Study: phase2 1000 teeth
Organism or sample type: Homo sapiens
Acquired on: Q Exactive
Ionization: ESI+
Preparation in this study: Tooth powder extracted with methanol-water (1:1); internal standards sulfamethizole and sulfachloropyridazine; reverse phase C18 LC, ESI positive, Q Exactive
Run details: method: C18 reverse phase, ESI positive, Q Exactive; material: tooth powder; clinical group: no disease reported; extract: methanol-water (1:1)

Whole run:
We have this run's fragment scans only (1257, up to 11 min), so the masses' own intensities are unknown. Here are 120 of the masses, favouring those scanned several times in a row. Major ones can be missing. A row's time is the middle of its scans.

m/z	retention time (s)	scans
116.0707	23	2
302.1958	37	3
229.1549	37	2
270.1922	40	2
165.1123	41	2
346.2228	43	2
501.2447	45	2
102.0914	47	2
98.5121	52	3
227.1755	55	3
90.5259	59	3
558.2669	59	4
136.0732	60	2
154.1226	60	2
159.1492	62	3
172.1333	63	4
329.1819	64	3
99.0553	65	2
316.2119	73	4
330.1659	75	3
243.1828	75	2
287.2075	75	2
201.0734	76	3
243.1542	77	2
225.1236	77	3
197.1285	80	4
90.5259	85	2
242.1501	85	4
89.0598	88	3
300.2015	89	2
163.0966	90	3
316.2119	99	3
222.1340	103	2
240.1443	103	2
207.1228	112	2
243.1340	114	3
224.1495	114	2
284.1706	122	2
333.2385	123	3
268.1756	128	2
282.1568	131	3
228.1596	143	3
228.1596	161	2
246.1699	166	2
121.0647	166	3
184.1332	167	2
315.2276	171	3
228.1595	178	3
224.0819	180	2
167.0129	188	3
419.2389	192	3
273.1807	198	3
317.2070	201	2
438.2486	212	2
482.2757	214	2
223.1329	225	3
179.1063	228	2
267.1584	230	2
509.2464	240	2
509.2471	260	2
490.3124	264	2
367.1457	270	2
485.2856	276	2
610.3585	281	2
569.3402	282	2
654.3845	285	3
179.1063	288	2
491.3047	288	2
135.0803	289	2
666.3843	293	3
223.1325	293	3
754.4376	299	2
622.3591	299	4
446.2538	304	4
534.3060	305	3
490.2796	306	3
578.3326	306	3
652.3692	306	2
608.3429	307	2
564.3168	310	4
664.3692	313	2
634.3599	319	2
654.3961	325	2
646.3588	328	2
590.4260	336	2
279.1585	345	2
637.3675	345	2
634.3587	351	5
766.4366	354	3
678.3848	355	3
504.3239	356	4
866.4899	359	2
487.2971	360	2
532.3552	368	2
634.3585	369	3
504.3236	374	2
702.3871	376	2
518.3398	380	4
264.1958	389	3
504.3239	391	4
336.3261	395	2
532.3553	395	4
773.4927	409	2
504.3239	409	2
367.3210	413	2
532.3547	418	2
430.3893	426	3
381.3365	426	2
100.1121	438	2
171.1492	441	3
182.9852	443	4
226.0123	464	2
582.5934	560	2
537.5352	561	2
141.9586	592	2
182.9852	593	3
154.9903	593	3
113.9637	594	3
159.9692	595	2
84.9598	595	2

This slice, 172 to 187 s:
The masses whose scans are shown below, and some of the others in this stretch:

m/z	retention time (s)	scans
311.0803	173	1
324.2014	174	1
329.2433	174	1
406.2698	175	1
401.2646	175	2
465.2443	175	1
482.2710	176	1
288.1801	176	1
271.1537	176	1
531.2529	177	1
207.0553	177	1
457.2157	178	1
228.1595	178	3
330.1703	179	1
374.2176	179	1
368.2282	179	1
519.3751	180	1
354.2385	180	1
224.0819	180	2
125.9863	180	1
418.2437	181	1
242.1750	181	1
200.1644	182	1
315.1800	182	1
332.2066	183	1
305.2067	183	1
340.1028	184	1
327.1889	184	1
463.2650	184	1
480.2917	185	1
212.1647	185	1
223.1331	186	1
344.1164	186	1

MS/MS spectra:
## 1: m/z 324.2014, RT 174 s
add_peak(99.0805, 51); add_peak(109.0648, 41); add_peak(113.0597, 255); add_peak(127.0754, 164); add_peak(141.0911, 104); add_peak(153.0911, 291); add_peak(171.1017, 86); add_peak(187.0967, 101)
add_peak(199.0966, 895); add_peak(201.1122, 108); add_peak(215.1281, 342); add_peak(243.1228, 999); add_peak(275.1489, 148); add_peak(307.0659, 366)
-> Fragments with one fitting formula: 113.0597 C6H9O2+, 99.0805 C6H11O+. Formula: undetermined. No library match.

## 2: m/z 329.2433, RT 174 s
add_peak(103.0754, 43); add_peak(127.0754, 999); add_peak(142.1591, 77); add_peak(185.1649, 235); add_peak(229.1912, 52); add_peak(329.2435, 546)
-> Best ion formula, uncertain: C17H33N2O4+.
Peaks: 329.2435 precursor; 229.1912 C12H25N2O2+; 185.1649 C10H21N2O+; 142.1591 C9H20N+; 127.0754 C7H11O2+; 103.0754 C5H11O2+

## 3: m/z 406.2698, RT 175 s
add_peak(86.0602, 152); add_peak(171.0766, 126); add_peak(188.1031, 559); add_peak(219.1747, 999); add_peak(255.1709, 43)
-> Ranked ion formulas (unconfirmed): C22H36N3O4+, score 0.80. The first would be C22H35N3O4 as [M+H]+. Under C22H36N3O4+: assigned ions: 255.1709 C13H23N2O3+, 219.1747 C15H23O+, 188.1031 C7H14N3O3+, 171.0766 C7H11N2O3+, 86.0602 C4H8NO+. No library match.

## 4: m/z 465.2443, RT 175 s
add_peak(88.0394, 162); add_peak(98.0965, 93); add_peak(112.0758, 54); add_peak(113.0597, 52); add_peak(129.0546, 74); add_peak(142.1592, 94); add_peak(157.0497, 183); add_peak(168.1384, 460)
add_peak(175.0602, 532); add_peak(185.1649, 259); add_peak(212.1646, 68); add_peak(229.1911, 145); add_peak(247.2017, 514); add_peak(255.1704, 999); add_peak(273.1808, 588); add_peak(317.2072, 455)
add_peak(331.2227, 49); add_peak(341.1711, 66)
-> Fragments with one fitting formula: 168.1384 C10H18NO+, 142.1592 C9H20N+, 113.0597 C6H9O2+, 112.0758 C6H10NO+, 98.0965 C6H12N+, 88.0394 C3H6NO2+. Formula: undetermined. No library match.

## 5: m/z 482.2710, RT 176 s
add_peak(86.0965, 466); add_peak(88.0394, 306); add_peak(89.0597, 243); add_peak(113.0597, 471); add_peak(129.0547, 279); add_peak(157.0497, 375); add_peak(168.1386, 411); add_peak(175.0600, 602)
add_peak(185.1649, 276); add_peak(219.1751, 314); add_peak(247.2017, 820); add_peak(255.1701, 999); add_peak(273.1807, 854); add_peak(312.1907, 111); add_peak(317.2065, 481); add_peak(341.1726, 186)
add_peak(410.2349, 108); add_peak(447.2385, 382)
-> Fragments with one fitting formula: 168.1386 C10H18NO+, 129.0547 C6H9O3+, 113.0597 C6H9O2+, 89.0597 C4H9O2+, 88.0394 C3H6NO2+, 86.0965 C5H12N+. Commonly read as 89.0597 (polyethylene glycol unit), 86.0965 (leucine or isoleucine immonium), though other structures fit. Ranked ion formulas (unconfirmed): C20H40N3O10+, score 0.29. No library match.

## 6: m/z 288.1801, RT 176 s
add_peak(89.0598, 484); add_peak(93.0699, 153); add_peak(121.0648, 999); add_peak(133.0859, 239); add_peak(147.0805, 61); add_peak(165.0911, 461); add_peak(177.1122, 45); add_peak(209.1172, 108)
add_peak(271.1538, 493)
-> [M+NH4]+ of C14H22O5, probably 2-[2-[2-(2-phenoxyethoxy)ethoxy]ethoxy]ethanol, OCCOCCOCCOCCOc1ccccc1. Class: Phenol ethers.
Candidates for C14H22O5 [M+NH4]+, with the chance of each: 2-[2-[2-(2-phenoxyethoxy)ethoxy]ethoxy]ethanol, OCCOCCOCCOCCOc1ccccc1 0.75; other 0.25
Peaks: 271.1538 C14H23O5+ (NH3 lost); 209.1172 C12H17O3+; 177.1122 C8H17O4+; 147.0805 C10H11O+; 133.0859 C6H13O3+; 121.0648 C8H9O+; 93.0699 C7H9+; 89.0598 C4H9O2+

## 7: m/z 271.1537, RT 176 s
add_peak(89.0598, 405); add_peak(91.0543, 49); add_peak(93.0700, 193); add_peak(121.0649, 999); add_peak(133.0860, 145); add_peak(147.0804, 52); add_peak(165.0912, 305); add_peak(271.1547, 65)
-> Comes out with scan 6, and together they fit one molecule, C14H22O5, as [M+NH4]+ there and [M+H]+ here. [M+H]+ of C14H22O5; a weak lead is 2-[2-[2-(2-phenoxyethoxy)ethoxy]ethoxy]ethanol, OCCOCCOCCOCCOc1ccccc1 or something close to it.
Candidates for C14H22O5 [M+H]+, with the chance of each: 2-[2-[2-(2-phenoxyethoxy)ethoxy]ethoxy]ethanol, OCCOCCOCCOCCOc1ccccc1 0.45; other 0.55
Peaks: 271.1547 precursor; 165.0912 C10H13O2+; 147.0804 C10H11O+; 133.0860 C6H13O3+; 121.0649 C8H9O+; 93.0700 C7H9+; 91.0543 C7H7+; 89.0598 C4H9O2+

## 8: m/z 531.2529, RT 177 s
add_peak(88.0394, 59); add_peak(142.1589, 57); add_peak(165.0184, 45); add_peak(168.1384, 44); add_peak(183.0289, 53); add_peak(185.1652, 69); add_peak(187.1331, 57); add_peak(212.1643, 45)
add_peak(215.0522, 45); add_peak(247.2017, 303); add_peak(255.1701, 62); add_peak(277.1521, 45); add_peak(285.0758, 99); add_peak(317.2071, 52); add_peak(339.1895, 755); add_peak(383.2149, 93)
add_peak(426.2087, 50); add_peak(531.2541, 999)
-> Fragments with one fitting formula: 168.1384 C10H18NO+, 142.1589 C9H20N+, 88.0394 C3H6NO2+. Ranked ion formulas (unconfirmed): C28H39N2O6S+, score 0.12. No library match.

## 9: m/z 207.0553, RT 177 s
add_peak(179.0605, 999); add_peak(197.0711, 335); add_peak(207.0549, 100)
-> [M+H-H2O]+ of C13H8N2O2, probably phenazine-1-carboxylic acid, O=C(O)c1cccc2nc3ccccc3nc12.
Candidates for C13H8N2O2 [M+H-H2O]+, with the chance of each: phenazine-1-carboxylic acid, O=C(O)c1cccc2nc3ccccc3nc12 0.87; other 0.13
Peaks: 207.0549 precursor; 179.0605 C12H7N2+ (CO lost)

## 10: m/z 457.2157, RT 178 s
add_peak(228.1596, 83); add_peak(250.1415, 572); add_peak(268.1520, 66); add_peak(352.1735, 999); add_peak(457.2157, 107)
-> Best ion formula, uncertain: C19H34N2NaO9+. This ion alone may not settle the call.
Peaks: 457.2157 precursor; 352.1735 C16H27NNaO6+; 268.1520 C12H23NNaO4+; 250.1415 C12H21NNaO3+; 228.1596 C12H22NO3+

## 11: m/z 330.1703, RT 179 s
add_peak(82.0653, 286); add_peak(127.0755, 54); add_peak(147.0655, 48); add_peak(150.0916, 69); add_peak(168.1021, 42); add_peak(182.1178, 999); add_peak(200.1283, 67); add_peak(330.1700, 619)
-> Ion C19H24NO4+, likely [M+H]+ of C19H23NO4; structure open. Class: Cinnamic acids and derivatives.
Candidates for C19H23NO4 [M+H]+, with the chance of each: Methylecgonine cinnamate, COC(=O)C1C(OC(=O)C=Cc2ccccc2)CC2CCC1N2C 0.49; other 0.51
Peaks: 330.1700 precursor; 200.1283 C10H18NO3+; 182.1178 C10H16NO2+; 168.1021 C9H14NO2+; 150.0916 C9H12NO+; 147.0655 C6H11O4+; 127.0755 C7H11O2+; 82.0653 C5H8N+

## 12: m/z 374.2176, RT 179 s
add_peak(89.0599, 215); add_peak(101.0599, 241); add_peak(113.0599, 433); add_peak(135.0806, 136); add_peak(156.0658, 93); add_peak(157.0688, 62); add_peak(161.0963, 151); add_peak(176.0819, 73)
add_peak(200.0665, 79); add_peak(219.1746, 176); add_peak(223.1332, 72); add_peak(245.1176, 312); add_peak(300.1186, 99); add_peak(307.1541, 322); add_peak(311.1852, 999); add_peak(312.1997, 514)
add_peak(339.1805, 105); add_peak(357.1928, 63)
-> Best ion formula, uncertain: C18H32NO7+. A better scan would help confirm this.
Peaks: 357.1928 C18H29O7+ (NH3 lost); 339.1805 C18H27O6+ (H2O + NH3 lost); 311.1852 C17H27O5+ (CH5NO2 lost); 307.1541 C17H23O5+; 245.1176 C15H17O3+; 223.1332 C13H19O3+; 219.1746 C15H23O+; 161.0963 C11H13O+; 156.0658 C7H10NO3+; 135.0806 C9H11O+; 113.0599 C6H9O2+; 101.0599 C5H9O2+; 89.0599 C4H9O2+

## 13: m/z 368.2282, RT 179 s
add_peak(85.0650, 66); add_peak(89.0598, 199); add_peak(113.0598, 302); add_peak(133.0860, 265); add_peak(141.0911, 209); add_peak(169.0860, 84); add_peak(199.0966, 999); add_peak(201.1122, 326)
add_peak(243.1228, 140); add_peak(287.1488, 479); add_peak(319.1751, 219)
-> Best ion formula, uncertain: C16H34NO8+. This ion alone may not settle the call.
Peaks: 319.1751 C15H27O7+; 287.1488 C14H23O6+; 201.1122 C10H17O4+; 199.0966 C10H15O4+; 169.0860 C9H13O3+; 141.0911 C8H13O2+; 133.0860 C6H13O3+; 113.0598 C6H9O2+; 89.0598 C4H9O2+; 85.0650 C5H9O+

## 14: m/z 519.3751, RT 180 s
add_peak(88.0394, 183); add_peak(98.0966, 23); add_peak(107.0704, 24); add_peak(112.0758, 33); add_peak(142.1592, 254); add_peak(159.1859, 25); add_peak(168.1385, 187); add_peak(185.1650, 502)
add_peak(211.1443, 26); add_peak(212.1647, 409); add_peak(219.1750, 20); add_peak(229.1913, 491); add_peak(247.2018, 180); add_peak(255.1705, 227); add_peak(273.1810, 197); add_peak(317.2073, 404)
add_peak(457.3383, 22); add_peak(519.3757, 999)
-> Fragments with one fitting formula: 168.1385 C10H18NO+, 142.1592 C9H20N+, 112.0758 C6H10NO+, 88.0394 C3H6NO2+. Ranked ion formulas (unconfirmed): C25H51N4O7+, score 0.15. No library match.

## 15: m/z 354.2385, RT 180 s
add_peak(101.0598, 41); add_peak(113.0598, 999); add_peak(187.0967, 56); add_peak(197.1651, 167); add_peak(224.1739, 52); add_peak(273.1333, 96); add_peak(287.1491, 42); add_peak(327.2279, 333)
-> Ion C18H32N3O4+, likely [M+H]+ of C18H31N3O4; structure open. Class: Carboxylic acids and derivatives.
Peaks: 327.2279 C17H31N2O4+ (HCN lost); 197.1651 C11H21N2O+; 187.0967 C9H15O4+; 113.0598 C6H9O2+; 101.0598 C5H9O2+

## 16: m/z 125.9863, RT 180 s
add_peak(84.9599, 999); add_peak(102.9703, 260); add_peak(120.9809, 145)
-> Likely calcium adduct ion: CaC3H4NO2+.

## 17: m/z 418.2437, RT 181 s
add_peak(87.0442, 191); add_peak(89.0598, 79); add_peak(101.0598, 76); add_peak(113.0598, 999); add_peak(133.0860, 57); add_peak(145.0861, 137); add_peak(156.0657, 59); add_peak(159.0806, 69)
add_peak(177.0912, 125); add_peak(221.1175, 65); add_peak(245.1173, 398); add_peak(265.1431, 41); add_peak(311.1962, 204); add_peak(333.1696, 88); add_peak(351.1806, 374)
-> Fragments with one fitting formula: 156.0657 C7H10NO3+, 145.0861 C7H13O3+, 133.0860 C6H13O3+, 113.0598 C6H9O2+, 101.0598 C5H9O2+, 89.0598 C4H9O2+, 87.0442 C4H7O2+. Formula: undetermined. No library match.

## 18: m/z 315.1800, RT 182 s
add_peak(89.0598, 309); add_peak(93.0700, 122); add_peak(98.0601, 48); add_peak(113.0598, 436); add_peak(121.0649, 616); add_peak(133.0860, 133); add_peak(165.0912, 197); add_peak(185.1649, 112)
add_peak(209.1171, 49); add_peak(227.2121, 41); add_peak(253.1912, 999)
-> Ion formula C16H27O6+; adduct and structure open. A better scan would help confirm this.
Peaks: 209.1171 C12H17O3+; 165.0912 C10H13O2+; 133.0860 C6H13O3+; 121.0649 C8H9O+; 113.0598 C6H9O2+; 93.0700 C7H9+; 89.0598 C4H9O2+

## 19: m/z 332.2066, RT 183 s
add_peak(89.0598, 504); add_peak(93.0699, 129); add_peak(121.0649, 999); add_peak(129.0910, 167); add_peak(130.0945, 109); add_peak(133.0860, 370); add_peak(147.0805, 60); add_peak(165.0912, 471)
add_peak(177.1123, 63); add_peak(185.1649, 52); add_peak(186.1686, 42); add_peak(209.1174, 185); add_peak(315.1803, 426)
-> [M+NH4]+ of C16H26O6, probably 2-[2-[2-[2-(2-phenoxyethoxy)ethoxy]ethoxy]ethoxy]ethanol, OCCOCCOCCOCCOCCOc1ccccc1. Class: Phenol ethers.
Candidates for C16H26O6 [M+NH4]+, with the chance of each: 2-[2-[2-[2-(2-phenoxyethoxy)ethoxy]ethoxy]ethoxy]ethanol, OCCOCCOCCOCCOCCOc1ccccc1 0.76; other 0.24
Peaks: 315.1803 C16H27O6+ (NH3 lost); 177.1123 C8H17O4+; 165.0912 C10H13O2+; 147.0805 C10H11O+; 133.0860 C6H13O3+; 129.0910 C7H13O2+; 121.0649 C8H9O+; 93.0699 C7H9+; 89.0598 C4H9O2+

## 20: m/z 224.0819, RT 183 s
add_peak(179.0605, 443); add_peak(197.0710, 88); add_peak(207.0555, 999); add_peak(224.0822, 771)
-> [M+H]+ of C13H9N3O, probably phenazine-1-carboxamide, NC(=O)c1cccc2nc3ccccc3nc12.
Candidates for C13H9N3O [M+H]+, with the chance of each: phenazine-1-carboxamide, NC(=O)c1cccc2nc3ccccc3nc12 0.86; other 0.14
Peaks: 224.0822 precursor; 207.0555 C13H7N2O+ (NH3 lost); 197.0710 C12H9N2O+ (HCN lost); 179.0605 C12H7N2+ (CH3NO lost)

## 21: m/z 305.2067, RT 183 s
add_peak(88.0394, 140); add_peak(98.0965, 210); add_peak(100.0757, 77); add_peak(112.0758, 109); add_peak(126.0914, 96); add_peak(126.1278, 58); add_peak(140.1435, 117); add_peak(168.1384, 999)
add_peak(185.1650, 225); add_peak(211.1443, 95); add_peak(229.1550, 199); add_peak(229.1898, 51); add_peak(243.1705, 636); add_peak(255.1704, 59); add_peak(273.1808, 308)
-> Ion C14H29N2O5+, likely [M+H]+ of C14H28N2O5; structure open.
Peaks: 273.1808 C13H25N2O4+ (CH4O lost); 255.1704 C13H23N2O3+; 243.1705 C12H23N2O3+ (C2H6O2 lost); 229.1550 C11H21N2O3+ (C3H8O2 lost); 211.1443 C11H19N2O2+; 185.1650 C10H21N2O+; 168.1384 C10H18NO+; 140.1435 C9H18N+; 126.1278 C8H16N+; 126.0914 C7H12NO+; 112.0758 C6H10NO+; 100.0757 C5H10NO+; 98.0965 C6H12N+; 88.0394 C3H6NO2+

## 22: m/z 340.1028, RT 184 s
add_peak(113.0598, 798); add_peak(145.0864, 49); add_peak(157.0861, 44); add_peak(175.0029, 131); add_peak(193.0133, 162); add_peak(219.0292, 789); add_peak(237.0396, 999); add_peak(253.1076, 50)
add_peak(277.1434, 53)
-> [M+NH4]+ of C15H14O8; a weak lead is 4-[2-(2-methylprop-2-enoyloxy)ethoxycarbonyl]phthalic acid, C=C(C)C(=O)OCCOC(=O)c1ccc(C(=O)O)c(C(=O)O)c1 or something close to it.
Candidates for C15H14O8 [M+NH4]+, with the chance of each: 4-[2-(2-methylprop-2-enoyloxy)ethoxycarbonyl]phthalic acid, C=C(C)C(=O)OCCOC(=O)c1ccc(C(=O)O)c(C(=O)O)c1 0.21; 3-[2-(2-methylprop-2-enoyloxy)ethoxycarbonyl]phthalic acid, C=C(C)C(=O)OCCOC(=O)c1cccc(C(=O)O)c1C(=O)O 0.08; C=C(C)C(=O)OCCOC(=O)c1cc(C(=O)O)ccc1C(=O)O 0.06; other 0.65
Peaks: 253.1076 C13H17O5+ (C2HNO3 lost); 237.0396 C11H9O6+; 219.0292 C11H7O5+; 193.0133 C9H5O5+; 157.0861 C8H13O3+; 145.0864 C7H13O3+; 113.0598 C6H9O2+

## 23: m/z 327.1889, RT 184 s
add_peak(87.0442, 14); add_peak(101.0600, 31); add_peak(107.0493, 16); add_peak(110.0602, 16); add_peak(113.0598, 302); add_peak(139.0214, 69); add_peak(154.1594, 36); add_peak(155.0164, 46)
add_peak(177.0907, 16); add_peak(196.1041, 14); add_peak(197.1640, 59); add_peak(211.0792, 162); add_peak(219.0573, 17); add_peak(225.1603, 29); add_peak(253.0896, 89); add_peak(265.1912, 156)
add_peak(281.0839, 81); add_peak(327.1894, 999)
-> Appears at about the same time as scan 21, and together they fit one molecule, C14H28N2O5, as [M+H]+ there and [M+Na]+ here. The ion is then C14H28N2NaO5+.

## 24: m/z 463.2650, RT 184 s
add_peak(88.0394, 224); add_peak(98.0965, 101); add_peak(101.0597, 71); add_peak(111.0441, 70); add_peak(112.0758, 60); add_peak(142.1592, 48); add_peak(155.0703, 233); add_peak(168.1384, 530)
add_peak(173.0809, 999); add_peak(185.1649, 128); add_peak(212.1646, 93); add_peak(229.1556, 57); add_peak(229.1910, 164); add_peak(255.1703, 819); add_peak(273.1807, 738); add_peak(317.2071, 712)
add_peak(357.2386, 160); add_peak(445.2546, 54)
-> Ion C21H39N2O9+, likely [M+H]+ of C21H38N2O9; structure open.
Peaks: 445.2546 C21H37N2O8+ (H2O lost); 357.2386 C18H33N2O5+; 317.2071 C15H29N2O5+; 273.1807 C13H25N2O4+; 255.1703 C13H23N2O3+; 229.1910 C12H25N2O2+; 229.1556 C11H21N2O3+; 212.1646 C12H22NO2+; 185.1649 C10H21N2O+; 173.0809 C8H13O4+; 168.1384 C10H18NO+; 155.0703 C8H11O3+; 142.1592 C9H20N+; 112.0758 C6H10NO+; 111.0441 C6H7O2+; 101.0597 C5H9O2+; 98.0965 C6H12N+; 88.0394 C3H6NO2+

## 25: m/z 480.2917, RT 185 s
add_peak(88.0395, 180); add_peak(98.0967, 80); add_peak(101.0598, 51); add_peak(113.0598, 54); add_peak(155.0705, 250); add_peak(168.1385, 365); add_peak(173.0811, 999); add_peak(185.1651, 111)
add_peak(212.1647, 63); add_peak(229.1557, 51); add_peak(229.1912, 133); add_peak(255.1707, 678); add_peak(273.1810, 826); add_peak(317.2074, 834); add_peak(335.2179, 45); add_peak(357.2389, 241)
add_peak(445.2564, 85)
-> Appears at about the same time as scan 24, and together they fit one molecule, C21H38N2O9, as [M+H]+ there and [M+NH4]+ here. The ion is then C21H42N3O9+.
Peaks: 445.2564 C21H37N2O8+ (H2O + NH3 lost); 357.2389 C18H33N2O5+; 335.2179 C15H31N2O6+; 317.2074 C15H29N2O5+; 273.1810 C13H25N2O4+; 255.1707 C13H23N2O3+; 229.1912 C12H25N2O2+; 229.1557 C11H21N2O3+; 212.1647 C12H22NO2+; 185.1651 C10H21N2O+; 173.0811 C8H13O4+; 168.1385 C10H18NO+; 155.0705 C8H11O3+; 113.0598 C6H9O2+; 101.0598 C5H9O2+; 98.0967 C6H12N+; 88.0395 C3H6NO2+

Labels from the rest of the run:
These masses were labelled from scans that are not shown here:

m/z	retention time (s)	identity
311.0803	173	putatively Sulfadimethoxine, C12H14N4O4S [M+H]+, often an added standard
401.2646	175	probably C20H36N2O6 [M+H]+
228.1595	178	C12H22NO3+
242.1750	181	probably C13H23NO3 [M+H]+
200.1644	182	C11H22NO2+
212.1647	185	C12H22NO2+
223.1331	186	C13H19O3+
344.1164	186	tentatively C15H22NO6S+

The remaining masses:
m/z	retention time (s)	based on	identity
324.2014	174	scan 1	no label
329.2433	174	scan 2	tentatively C17H33N2O4+
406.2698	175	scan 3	no label
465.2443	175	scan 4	no label
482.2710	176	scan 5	no label
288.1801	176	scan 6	likely 2-[2-[2-(2-phenoxyethoxy)ethoxy]ethoxy]ethanol, C14H22O5 [M+NH4]+, usually a lab contaminant
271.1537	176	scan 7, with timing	probably [M+H]+ of the molecule that gives 288.1801 (C14H22O5), usually a lab contaminant
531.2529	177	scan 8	no label
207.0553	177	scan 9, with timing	likely phenazine-1-carboxylic acid, C13H8N2O2 [M+H-H2O]+, though it may just be [M+H-NH3]+ of the molecule that gives 224.0819 (likely phenazine-1-carboxamide)
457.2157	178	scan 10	tentatively C19H34N2NaO9+
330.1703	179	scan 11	probably C19H23NO4 [M+H]+
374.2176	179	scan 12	tentatively C18H32NO7+
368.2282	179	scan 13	tentatively C16H34NO8+
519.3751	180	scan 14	no label
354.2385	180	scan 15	probably C18H31N3O4 [M+H]+
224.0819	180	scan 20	likely phenazine-1-carboxamide, C13H9N3O [M+H]+
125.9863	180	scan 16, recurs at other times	probably a calcium adduct ion (perhaps background, or a peak's tail)
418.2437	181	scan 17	no label
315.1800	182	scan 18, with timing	probably [M+H]+ of the molecule that gives 332.2066 (C16H26O6), usually a lab contaminant
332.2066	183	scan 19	likely 2-[2-[2-[2-(2-phenoxyethoxy)ethoxy]ethoxy]ethoxy]ethanol, C16H26O6 [M+NH4]+, usually a lab contaminant
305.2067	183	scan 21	probably C14H28N2O5 [M+H]+
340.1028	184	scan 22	tentatively 4-[2-(2-methylprop-2-enoyloxy)ethoxycarbonyl]phthalic acid or an isomer, C15H14O8 [M+NH4]+
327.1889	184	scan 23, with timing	probably [M+Na]+ of the molecule that gives 305.2067 (C14H28N2O5)
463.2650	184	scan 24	probably C21H38N2O9 [M+H]+
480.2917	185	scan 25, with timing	probably [M+NH4]+ of the molecule that gives 463.2650 (C21H38N2O9)

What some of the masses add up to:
- At 176 s, 2 masses probably come from one molecule, likely 2-[2-[2-(2-phenoxyethoxy)ethoxy]ethoxy]ethanol (C14H22O5), usually a lab contaminant: 288.1801 [M+NH4]+ and 271.1537 [M+H]+.
- At 183 s, 2 masses probably come from one molecule, likely 2-[2-[2-[2-(2-phenoxyethoxy)ethoxy]ethoxy]ethoxy]ethanol (C16H26O6), usually a lab contaminant: 332.2066 [M+NH4]+ and 315.1800 [M+H]+.
- At 183 s, 2 masses probably come from one molecule, C14H28N2O5: 305.2067 [M+H]+ and 327.1889 [M+Na]+.
- At 184 s, 2 masses probably come from one molecule, C21H38N2O9: 463.2650 [M+H]+ and 480.2917 [M+NH4]+.